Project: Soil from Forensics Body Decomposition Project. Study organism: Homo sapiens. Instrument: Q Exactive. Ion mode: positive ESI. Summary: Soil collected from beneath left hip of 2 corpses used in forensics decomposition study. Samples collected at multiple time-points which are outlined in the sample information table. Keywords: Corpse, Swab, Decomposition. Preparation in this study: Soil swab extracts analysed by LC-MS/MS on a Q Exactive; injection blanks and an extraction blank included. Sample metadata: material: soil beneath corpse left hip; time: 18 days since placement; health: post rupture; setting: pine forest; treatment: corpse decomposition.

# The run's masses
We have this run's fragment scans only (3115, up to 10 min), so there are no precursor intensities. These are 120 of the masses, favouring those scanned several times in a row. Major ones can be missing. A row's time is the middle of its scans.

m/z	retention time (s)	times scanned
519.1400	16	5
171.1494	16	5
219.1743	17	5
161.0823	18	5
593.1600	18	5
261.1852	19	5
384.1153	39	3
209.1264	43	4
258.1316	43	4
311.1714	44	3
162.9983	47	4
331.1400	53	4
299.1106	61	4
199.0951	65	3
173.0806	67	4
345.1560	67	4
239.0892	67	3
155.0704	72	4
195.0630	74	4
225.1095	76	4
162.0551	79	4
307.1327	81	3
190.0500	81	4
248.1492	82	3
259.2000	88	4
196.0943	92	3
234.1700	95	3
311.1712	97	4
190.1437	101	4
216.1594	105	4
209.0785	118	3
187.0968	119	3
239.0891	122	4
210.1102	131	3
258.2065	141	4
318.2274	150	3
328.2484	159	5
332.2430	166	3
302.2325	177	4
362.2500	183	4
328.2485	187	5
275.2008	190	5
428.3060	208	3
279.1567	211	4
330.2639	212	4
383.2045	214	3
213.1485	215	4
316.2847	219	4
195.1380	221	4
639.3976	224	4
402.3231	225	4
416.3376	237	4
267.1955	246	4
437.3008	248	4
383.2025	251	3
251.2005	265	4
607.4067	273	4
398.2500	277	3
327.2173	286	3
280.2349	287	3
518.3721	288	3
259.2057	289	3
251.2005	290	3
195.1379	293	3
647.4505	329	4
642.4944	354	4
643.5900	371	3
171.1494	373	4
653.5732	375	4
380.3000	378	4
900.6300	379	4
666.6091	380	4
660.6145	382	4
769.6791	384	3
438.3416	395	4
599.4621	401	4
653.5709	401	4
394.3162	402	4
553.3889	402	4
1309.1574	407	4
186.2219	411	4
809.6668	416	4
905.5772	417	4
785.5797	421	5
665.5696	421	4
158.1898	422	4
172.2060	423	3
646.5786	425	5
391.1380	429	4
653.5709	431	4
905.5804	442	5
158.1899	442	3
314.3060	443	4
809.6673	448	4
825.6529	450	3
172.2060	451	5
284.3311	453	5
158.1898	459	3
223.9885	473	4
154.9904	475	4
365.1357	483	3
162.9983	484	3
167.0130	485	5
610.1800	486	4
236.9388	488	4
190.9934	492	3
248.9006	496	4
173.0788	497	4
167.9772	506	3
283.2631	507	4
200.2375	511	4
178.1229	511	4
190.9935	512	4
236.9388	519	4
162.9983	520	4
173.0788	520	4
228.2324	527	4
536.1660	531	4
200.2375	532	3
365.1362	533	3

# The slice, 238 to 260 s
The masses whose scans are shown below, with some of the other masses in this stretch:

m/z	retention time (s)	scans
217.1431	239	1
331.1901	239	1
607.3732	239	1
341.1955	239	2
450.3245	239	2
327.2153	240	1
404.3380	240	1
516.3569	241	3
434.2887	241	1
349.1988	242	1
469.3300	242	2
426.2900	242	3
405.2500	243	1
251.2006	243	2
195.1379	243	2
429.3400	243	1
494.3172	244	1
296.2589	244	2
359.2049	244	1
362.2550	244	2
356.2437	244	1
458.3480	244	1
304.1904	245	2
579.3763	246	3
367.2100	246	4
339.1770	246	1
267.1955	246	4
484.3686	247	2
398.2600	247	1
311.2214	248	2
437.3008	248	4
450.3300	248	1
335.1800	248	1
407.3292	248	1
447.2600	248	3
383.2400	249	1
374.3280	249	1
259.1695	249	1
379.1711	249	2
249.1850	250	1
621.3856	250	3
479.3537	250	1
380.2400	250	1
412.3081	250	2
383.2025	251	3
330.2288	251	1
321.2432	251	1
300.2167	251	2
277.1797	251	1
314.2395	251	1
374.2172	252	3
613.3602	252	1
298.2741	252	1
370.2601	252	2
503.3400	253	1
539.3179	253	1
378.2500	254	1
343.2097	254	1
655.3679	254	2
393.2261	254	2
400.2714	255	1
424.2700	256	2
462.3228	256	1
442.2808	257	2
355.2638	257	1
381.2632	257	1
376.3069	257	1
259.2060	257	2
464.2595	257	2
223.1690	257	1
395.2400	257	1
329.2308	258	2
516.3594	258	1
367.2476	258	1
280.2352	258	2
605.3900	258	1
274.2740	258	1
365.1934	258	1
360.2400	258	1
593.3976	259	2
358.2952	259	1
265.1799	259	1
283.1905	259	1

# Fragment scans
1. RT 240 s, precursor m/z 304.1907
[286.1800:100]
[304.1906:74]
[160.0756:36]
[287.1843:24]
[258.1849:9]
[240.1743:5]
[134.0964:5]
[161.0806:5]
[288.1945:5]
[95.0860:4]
Assigned ions: 286.1800 C18H24NO2+, 258.1849 C17H24NO+, 240.1743 C17H22N+, 160.0756 C10H10NO+. Composition C18H26NO3+; not identified further.

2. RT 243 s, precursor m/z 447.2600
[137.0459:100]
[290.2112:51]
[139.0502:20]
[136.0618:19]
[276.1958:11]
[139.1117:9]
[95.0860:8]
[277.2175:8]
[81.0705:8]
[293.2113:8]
Ranked ion formulas (unconfirmed): C23H35N4O5+, score 0.58. The first would be C23H34N4O5 as [M+H]+. Under C23H35N4O5+: peaks explained: 290.2112 C18H28NO2+, 277.2175 C18H29O2+, 276.1958 C17H26NO2+, 139.1117 C9H15O+, 137.0459 C5H5N4O+, 95.0860 C7H11+. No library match.

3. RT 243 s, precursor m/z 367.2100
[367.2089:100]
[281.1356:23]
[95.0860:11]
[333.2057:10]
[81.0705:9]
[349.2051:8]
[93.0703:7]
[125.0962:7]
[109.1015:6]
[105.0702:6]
Likely formula C18H32O6 ([M+Na]+, ion C18H32NaO6+). A better scan would help confirm this.

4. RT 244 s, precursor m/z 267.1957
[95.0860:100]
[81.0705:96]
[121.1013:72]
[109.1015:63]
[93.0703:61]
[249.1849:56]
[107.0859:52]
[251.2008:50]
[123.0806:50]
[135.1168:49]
Composition C16H27O3+; not identified further.

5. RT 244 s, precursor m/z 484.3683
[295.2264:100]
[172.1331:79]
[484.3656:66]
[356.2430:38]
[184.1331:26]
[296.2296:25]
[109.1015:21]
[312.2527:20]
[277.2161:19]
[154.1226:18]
Low-mass fragments fit 109.1015 C8H13+. No formula scored well. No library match.

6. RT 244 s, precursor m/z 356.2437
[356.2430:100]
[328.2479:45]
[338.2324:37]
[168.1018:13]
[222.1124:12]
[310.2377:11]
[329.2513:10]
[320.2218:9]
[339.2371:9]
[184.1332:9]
Peaks explained: 338.2324 C19H32NO4+, 328.2479 C18H34NO4+, 320.2218 C19H30NO3+, 310.2377 C18H32NO3+, 184.1332 C10H18NO2+, 168.1018 C9H14NO2+. Composition C19H34NO5+; not identified further.

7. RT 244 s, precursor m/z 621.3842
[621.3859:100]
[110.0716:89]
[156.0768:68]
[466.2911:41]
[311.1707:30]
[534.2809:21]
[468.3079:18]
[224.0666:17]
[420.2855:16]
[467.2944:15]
Low-mass fragments fit 156.0768 C6H10N3O2+, 110.0716 C5H8N3+. No formula scored well. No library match.

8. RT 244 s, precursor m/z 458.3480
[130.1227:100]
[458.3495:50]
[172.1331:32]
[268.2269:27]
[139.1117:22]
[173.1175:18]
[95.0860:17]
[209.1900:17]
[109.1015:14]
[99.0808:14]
Composition C25H48NO6+; not identified further.

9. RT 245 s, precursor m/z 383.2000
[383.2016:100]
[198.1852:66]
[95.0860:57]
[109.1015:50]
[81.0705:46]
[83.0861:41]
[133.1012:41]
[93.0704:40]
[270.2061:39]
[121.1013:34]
Low-mass fragments fit 109.1015 C8H13+, 95.0860 C7H11+, 93.0704 C7H9+, 83.0861 C6H11+, 81.0705 C6H9+. Ranked ion formulas (unconfirmed): C19H31N2O4S+, score 0.46. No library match.

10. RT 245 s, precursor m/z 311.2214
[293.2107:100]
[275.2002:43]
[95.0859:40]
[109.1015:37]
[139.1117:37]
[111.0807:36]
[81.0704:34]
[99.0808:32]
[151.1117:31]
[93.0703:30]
Composition C18H31O4+; not identified further.

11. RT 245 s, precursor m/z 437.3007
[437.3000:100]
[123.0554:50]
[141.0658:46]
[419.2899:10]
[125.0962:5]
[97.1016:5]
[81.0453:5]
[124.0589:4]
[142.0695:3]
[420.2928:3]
Likely formula C24H40N2O5 ([M+H]+, ion C24H41N2O5+).

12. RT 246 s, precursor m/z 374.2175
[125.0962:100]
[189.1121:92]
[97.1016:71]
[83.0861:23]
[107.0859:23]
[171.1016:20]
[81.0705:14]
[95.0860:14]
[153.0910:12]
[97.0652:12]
Likely formula C18H28O7 ([M+NH4]+, ion C18H32NO7+).

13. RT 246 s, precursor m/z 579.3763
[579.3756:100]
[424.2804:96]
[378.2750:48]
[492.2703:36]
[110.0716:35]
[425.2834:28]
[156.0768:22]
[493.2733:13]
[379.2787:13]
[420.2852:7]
Low-mass fragments fit 156.0768 C6H10N3O2+, 110.0716 C5H8N3+. No formula scored well. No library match.

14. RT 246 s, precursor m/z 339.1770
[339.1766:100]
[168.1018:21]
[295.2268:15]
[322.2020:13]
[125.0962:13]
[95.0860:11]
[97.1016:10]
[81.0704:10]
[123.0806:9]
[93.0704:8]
Low-mass fragments fit 123.0806 C8H11O+, 97.1016 C7H13+, 95.0860 C7H11+, 93.0704 C7H9+, 81.0704 C6H9+. No formula scored well. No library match.

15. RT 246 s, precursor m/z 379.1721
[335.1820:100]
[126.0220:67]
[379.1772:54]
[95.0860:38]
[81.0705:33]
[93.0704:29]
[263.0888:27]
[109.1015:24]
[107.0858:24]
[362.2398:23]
Mass differences fit CO2 to 335.1820. Low-mass fragments fit 109.1015 C8H13+, 107.0858 C8H11+, 95.0860 C7H11+, 93.0704 C7H9+, 81.0705 C6H9+. No formula scored well. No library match.

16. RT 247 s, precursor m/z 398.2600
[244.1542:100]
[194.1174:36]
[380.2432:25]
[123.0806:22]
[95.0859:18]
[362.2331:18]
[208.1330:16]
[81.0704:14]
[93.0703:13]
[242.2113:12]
Low-mass fragments fit 123.0806 C8H11O+, 95.0859 C7H11+, 93.0703 C7H9+, 81.0704 C6H9+. No formula scored well. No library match.

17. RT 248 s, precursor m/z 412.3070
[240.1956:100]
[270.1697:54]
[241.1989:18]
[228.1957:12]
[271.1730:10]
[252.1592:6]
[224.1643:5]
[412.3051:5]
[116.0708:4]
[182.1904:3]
Ranked ion formulas (unconfirmed): C23H42NO5+, score 0.44. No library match.

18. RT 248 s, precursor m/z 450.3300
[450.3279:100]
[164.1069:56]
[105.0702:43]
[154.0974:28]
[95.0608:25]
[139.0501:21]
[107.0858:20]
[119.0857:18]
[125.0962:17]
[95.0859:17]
Low-mass fragments fit 154.0974 C7H12N3O+, 139.0501 C6H7N2O2+, 107.0858 C8H11+, 105.0702 C8H9+, 95.0608 C5H7N2+. No formula scored well. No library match.

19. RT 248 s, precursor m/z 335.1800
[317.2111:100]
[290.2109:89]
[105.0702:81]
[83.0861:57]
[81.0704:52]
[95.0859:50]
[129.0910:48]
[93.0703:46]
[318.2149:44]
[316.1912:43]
Low-mass fragments fit 129.0910 C7H13O2+, 105.0702 C8H9+, 95.0859 C7H11+, 83.0861 C6H11+, 81.0704 C6H9+. No formula scored well. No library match.

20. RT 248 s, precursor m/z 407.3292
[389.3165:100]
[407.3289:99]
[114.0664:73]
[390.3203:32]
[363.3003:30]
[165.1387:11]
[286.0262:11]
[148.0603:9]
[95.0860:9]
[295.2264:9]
Low-mass fragments fit 165.1387 C10H17N2+, 114.0664 C4H8N3O+, 95.0860 C7H11+. No formula scored well. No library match.

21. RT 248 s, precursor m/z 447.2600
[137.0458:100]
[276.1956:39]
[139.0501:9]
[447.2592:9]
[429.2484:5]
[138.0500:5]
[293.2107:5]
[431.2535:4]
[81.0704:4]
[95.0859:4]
Ranked ion formulas (unconfirmed): C23H35N4O5+, score 0.52; C23H43O4S2+, score 0.35. The first would be C23H34N4O5 as [M+H]+. Under C23H35N4O5+: fragments: 276.1956 C17H26NO2+, 137.0458 C5H5N4O+. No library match.

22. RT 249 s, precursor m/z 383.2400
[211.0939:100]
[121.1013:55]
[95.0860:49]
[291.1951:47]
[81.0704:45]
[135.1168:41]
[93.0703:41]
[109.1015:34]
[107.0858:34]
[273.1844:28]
Low-mass fragments fit 109.1015 C8H13+, 107.0858 C8H11+, 95.0860 C7H11+, 93.0703 C7H9+, 81.0704 C6H9+. Ranked ion formulas (unconfirmed): C19H36NaO6+, score 0.09. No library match.

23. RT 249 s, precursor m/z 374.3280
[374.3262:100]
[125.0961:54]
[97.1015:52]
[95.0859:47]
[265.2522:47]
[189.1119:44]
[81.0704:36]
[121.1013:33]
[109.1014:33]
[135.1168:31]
Ion formula probably C21H44NO4+.

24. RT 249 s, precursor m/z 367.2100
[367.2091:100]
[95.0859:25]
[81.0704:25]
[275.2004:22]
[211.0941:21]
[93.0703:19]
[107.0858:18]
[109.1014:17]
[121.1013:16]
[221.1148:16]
Ion formula probably C18H32NaO6+. A better scan would help confirm this.

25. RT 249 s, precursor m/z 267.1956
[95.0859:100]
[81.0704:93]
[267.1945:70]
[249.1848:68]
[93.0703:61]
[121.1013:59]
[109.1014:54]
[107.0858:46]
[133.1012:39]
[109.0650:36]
Assigned ions: 249.1848 C16H25O2+, 95.0859 C7H11+, 93.0703 C7H9+, 81.0704 C6H9+. Likely formula C16H26O3 ([M+H]+, ion C16H27O3+).
Candidates for C16H26O3 [M+H]+, with the chance of each: 9-(5-propylfuran-2-yl)nonanoic acid, CCCc1ccc(CCCCCCCCC(=O)O)o1 15%; 5-Butyl-2-furanoctanoic acid, CCCCc1ccc(CCCCCCCC(=O)O)o1 13%; something else 72%

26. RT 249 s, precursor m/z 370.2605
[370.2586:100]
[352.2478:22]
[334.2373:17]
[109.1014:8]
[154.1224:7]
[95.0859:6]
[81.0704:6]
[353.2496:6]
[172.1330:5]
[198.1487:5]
Composition C20H36NO5+; not identified further.

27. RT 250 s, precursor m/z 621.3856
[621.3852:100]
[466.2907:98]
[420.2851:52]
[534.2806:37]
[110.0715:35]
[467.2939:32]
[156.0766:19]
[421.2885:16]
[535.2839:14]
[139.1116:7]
Low-mass fragments fit 156.0766 C6H10N3O2+, 110.0715 C5H8N3+. No formula scored well. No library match.

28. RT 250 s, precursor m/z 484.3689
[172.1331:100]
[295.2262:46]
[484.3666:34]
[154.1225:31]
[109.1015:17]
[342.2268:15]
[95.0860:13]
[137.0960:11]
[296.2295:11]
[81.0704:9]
Low-mass fragments fit 109.1015 C8H13+, 95.0860 C7H11+, 81.0704 C6H9+. No formula scored well. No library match.

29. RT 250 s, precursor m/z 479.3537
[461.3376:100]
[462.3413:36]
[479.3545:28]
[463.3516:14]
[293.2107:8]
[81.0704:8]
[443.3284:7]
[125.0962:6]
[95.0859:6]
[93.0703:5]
Low-mass fragments fit 95.0859 C7H11+, 81.0704 C6H9+. No formula scored well. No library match.

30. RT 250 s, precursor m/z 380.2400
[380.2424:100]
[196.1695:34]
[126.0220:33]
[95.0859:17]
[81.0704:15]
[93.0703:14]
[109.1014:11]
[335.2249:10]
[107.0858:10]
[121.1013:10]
Low-mass fragments fit 109.1014 C8H13+, 107.0858 C8H11+, 95.0859 C7H11+, 93.0703 C7H9+, 81.0704 C6H9+. No formula scored well. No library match.

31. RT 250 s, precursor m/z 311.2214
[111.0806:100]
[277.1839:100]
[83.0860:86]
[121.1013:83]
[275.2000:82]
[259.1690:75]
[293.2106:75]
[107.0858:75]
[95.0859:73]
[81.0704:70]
Composition C18H31O4+; not identified further.

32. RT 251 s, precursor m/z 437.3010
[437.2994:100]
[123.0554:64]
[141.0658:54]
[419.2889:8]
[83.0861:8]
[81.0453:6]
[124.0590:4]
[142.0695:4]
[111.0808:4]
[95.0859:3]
Likely formula C24H40N2O5 ([M+H]+, ion C24H41N2O5+).

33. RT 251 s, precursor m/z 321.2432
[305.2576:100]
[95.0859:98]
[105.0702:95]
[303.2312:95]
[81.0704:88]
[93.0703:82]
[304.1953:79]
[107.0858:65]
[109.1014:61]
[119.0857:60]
Composition C20H33O3+; not identified further.

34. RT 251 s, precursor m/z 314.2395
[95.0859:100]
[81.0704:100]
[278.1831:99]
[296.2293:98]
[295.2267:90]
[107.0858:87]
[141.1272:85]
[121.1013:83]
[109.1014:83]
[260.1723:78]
Mass differences fit H2O to 296.2293. Low-mass fragments fit 109.1014 C8H13+, 107.0858 C8H11+, 95.0859 C7H11+, 81.0704 C6H9+. No formula scored well. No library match.

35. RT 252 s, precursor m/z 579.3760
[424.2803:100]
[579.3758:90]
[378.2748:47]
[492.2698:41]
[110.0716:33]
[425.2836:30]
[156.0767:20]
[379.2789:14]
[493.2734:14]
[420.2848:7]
Low-mass fragments fit 156.0767 C6H10N3O2+, 110.0716 C5H8N3+. No formula scored well. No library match.

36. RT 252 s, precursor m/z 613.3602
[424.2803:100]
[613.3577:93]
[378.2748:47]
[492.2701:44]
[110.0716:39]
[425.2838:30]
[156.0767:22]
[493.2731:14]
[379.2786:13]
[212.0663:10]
Low-mass fragments fit 156.0767 C6H10N3O2+, 110.0716 C5H8N3+. No formula scored well. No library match.

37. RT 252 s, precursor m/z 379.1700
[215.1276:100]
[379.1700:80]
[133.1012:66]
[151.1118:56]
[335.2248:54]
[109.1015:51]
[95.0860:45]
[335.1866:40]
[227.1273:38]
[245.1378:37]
Low-mass fragments fit 151.1118 C10H15O+, 109.1015 C8H13+, 95.0860 C7H11+. Ranked ion formulas (unconfirmed): C15H27N2O9+, score 0.08. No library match.

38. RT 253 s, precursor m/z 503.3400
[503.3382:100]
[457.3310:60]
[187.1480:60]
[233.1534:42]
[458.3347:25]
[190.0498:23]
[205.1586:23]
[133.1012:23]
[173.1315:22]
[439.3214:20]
No formula scored well. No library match.

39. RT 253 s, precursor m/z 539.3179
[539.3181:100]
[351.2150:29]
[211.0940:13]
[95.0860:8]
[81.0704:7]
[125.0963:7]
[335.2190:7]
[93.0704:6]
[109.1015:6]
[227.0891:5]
Low-mass fragments fit 109.1015 C8H13+, 95.0860 C7H11+, 93.0704 C7H9+, 81.0704 C6H9+. Ranked ion formulas (unconfirmed): C25H51N2O6S2+, score 0.10. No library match.

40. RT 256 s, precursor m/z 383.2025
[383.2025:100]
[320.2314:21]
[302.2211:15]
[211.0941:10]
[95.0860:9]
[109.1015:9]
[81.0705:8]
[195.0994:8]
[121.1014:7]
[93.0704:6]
Low-mass fragments fit 109.1015 C8H13+, 95.0860 C7H11+, 93.0704 C7H9+, 81.0705 C6H9+. No formula scored well. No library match.

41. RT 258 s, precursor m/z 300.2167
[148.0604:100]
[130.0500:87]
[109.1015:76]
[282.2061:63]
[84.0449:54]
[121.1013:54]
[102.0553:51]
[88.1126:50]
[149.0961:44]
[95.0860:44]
Mass differences fit H2O to 282.2061. [M+H]+ of C16H29NO4; a weak lead is CCCCCCCCC=CCNC(CCC(=O)O)C(=O)O or something close to it.

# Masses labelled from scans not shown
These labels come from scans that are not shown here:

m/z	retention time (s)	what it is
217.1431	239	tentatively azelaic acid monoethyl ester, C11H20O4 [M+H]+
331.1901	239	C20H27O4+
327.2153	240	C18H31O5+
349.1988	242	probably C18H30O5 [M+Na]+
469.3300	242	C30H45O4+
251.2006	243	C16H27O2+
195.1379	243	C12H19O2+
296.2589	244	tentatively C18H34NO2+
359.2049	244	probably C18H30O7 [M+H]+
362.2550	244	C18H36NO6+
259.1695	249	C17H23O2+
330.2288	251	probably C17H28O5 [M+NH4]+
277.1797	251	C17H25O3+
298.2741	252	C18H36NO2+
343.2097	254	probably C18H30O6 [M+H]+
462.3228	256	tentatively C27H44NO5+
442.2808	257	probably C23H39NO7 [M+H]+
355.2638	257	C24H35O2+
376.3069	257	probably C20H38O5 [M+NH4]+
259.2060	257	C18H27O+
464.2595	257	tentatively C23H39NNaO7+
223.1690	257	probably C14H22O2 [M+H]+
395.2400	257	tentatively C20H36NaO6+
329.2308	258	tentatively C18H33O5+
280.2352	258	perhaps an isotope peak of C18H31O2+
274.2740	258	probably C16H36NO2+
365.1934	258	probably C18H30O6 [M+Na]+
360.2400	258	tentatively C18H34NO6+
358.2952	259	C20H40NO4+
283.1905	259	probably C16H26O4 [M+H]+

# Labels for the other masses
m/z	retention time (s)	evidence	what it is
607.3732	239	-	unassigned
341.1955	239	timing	probably [M+H-H2O]+ of the molecule that gives 359.2049 (C18H30O7)
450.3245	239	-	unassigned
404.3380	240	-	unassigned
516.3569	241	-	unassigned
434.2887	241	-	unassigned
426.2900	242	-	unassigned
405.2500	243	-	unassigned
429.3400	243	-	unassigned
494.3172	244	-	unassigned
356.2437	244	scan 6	C19H34NO5+
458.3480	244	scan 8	C25H48NO6+
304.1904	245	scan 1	C18H26NO3+
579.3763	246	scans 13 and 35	unassigned
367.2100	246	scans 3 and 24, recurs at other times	probably C18H32O6 [M+Na]+ (perhaps background, or a peak's tail)
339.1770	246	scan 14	unassigned
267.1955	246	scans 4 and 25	probably C16H26O3 [M+H]+
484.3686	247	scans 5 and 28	unassigned
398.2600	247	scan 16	unassigned
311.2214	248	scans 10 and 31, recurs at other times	C18H31O4+ (perhaps background, or a peak's tail)
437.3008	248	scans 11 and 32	probably C24H40N2O5 [M+H]+
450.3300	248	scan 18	unassigned
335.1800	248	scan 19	unassigned
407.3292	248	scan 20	unassigned
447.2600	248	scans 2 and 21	unassigned
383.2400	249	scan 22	unassigned
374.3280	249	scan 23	tentatively C21H44NO4+
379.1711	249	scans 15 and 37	unassigned
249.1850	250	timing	probably [M+H-H2O]+ of the molecule that gives 267.1955 (C16H26O3)
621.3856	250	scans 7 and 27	unassigned
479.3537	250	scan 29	unassigned
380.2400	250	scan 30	unassigned
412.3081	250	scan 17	unassigned
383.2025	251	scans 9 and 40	unassigned
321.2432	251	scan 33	C20H33O3+
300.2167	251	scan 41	tentatively CCCCCCCCC=CCNC(CCC(=O)O)C(=O)O or an isomer, C16H29NO4 [M+H]+
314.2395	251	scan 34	unassigned
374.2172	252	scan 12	probably C18H28O7 [M+NH4]+
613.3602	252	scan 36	unassigned
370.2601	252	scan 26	C20H36NO5+
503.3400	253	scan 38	unassigned
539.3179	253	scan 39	unassigned
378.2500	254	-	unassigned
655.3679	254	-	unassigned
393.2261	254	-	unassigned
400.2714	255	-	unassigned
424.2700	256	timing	probably [M+H-H2O]+ of the molecule that gives 442.2808 (C23H39NO7)
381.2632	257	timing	probably [M+Na]+ of the molecule that gives 376.3069 (C20H38O5)
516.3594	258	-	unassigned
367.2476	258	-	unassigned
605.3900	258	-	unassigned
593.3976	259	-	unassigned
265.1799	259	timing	probably [M+H-H2O]+ of the molecule that gives 283.1905 (C16H26O4)

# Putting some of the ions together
- At 244 s, 2 masses probably come from one molecule, C18H30O7: 359.2049 [M+H]+ and 341.1955 [M+H-H2O]+.
- At 246 s, 2 masses probably come from one molecule, C16H26O3: 267.1955 [M+H]+ and 249.1850 [M+H-H2O]+.
- At 257 s, 2 masses probably come from one molecule, C23H39NO7: 442.2808 [M+H]+ and 424.2700 [M+H-H2O]+.
- At 257 s, 2 masses probably come from one molecule, C20H38O5: 376.3069 [M+NH4]+ and 381.2632 [M+Na]+.
- At 259 s, 2 masses probably come from one molecule, C16H26O4: 283.1905 [M+H]+ and 265.1799 [M+H-H2O]+.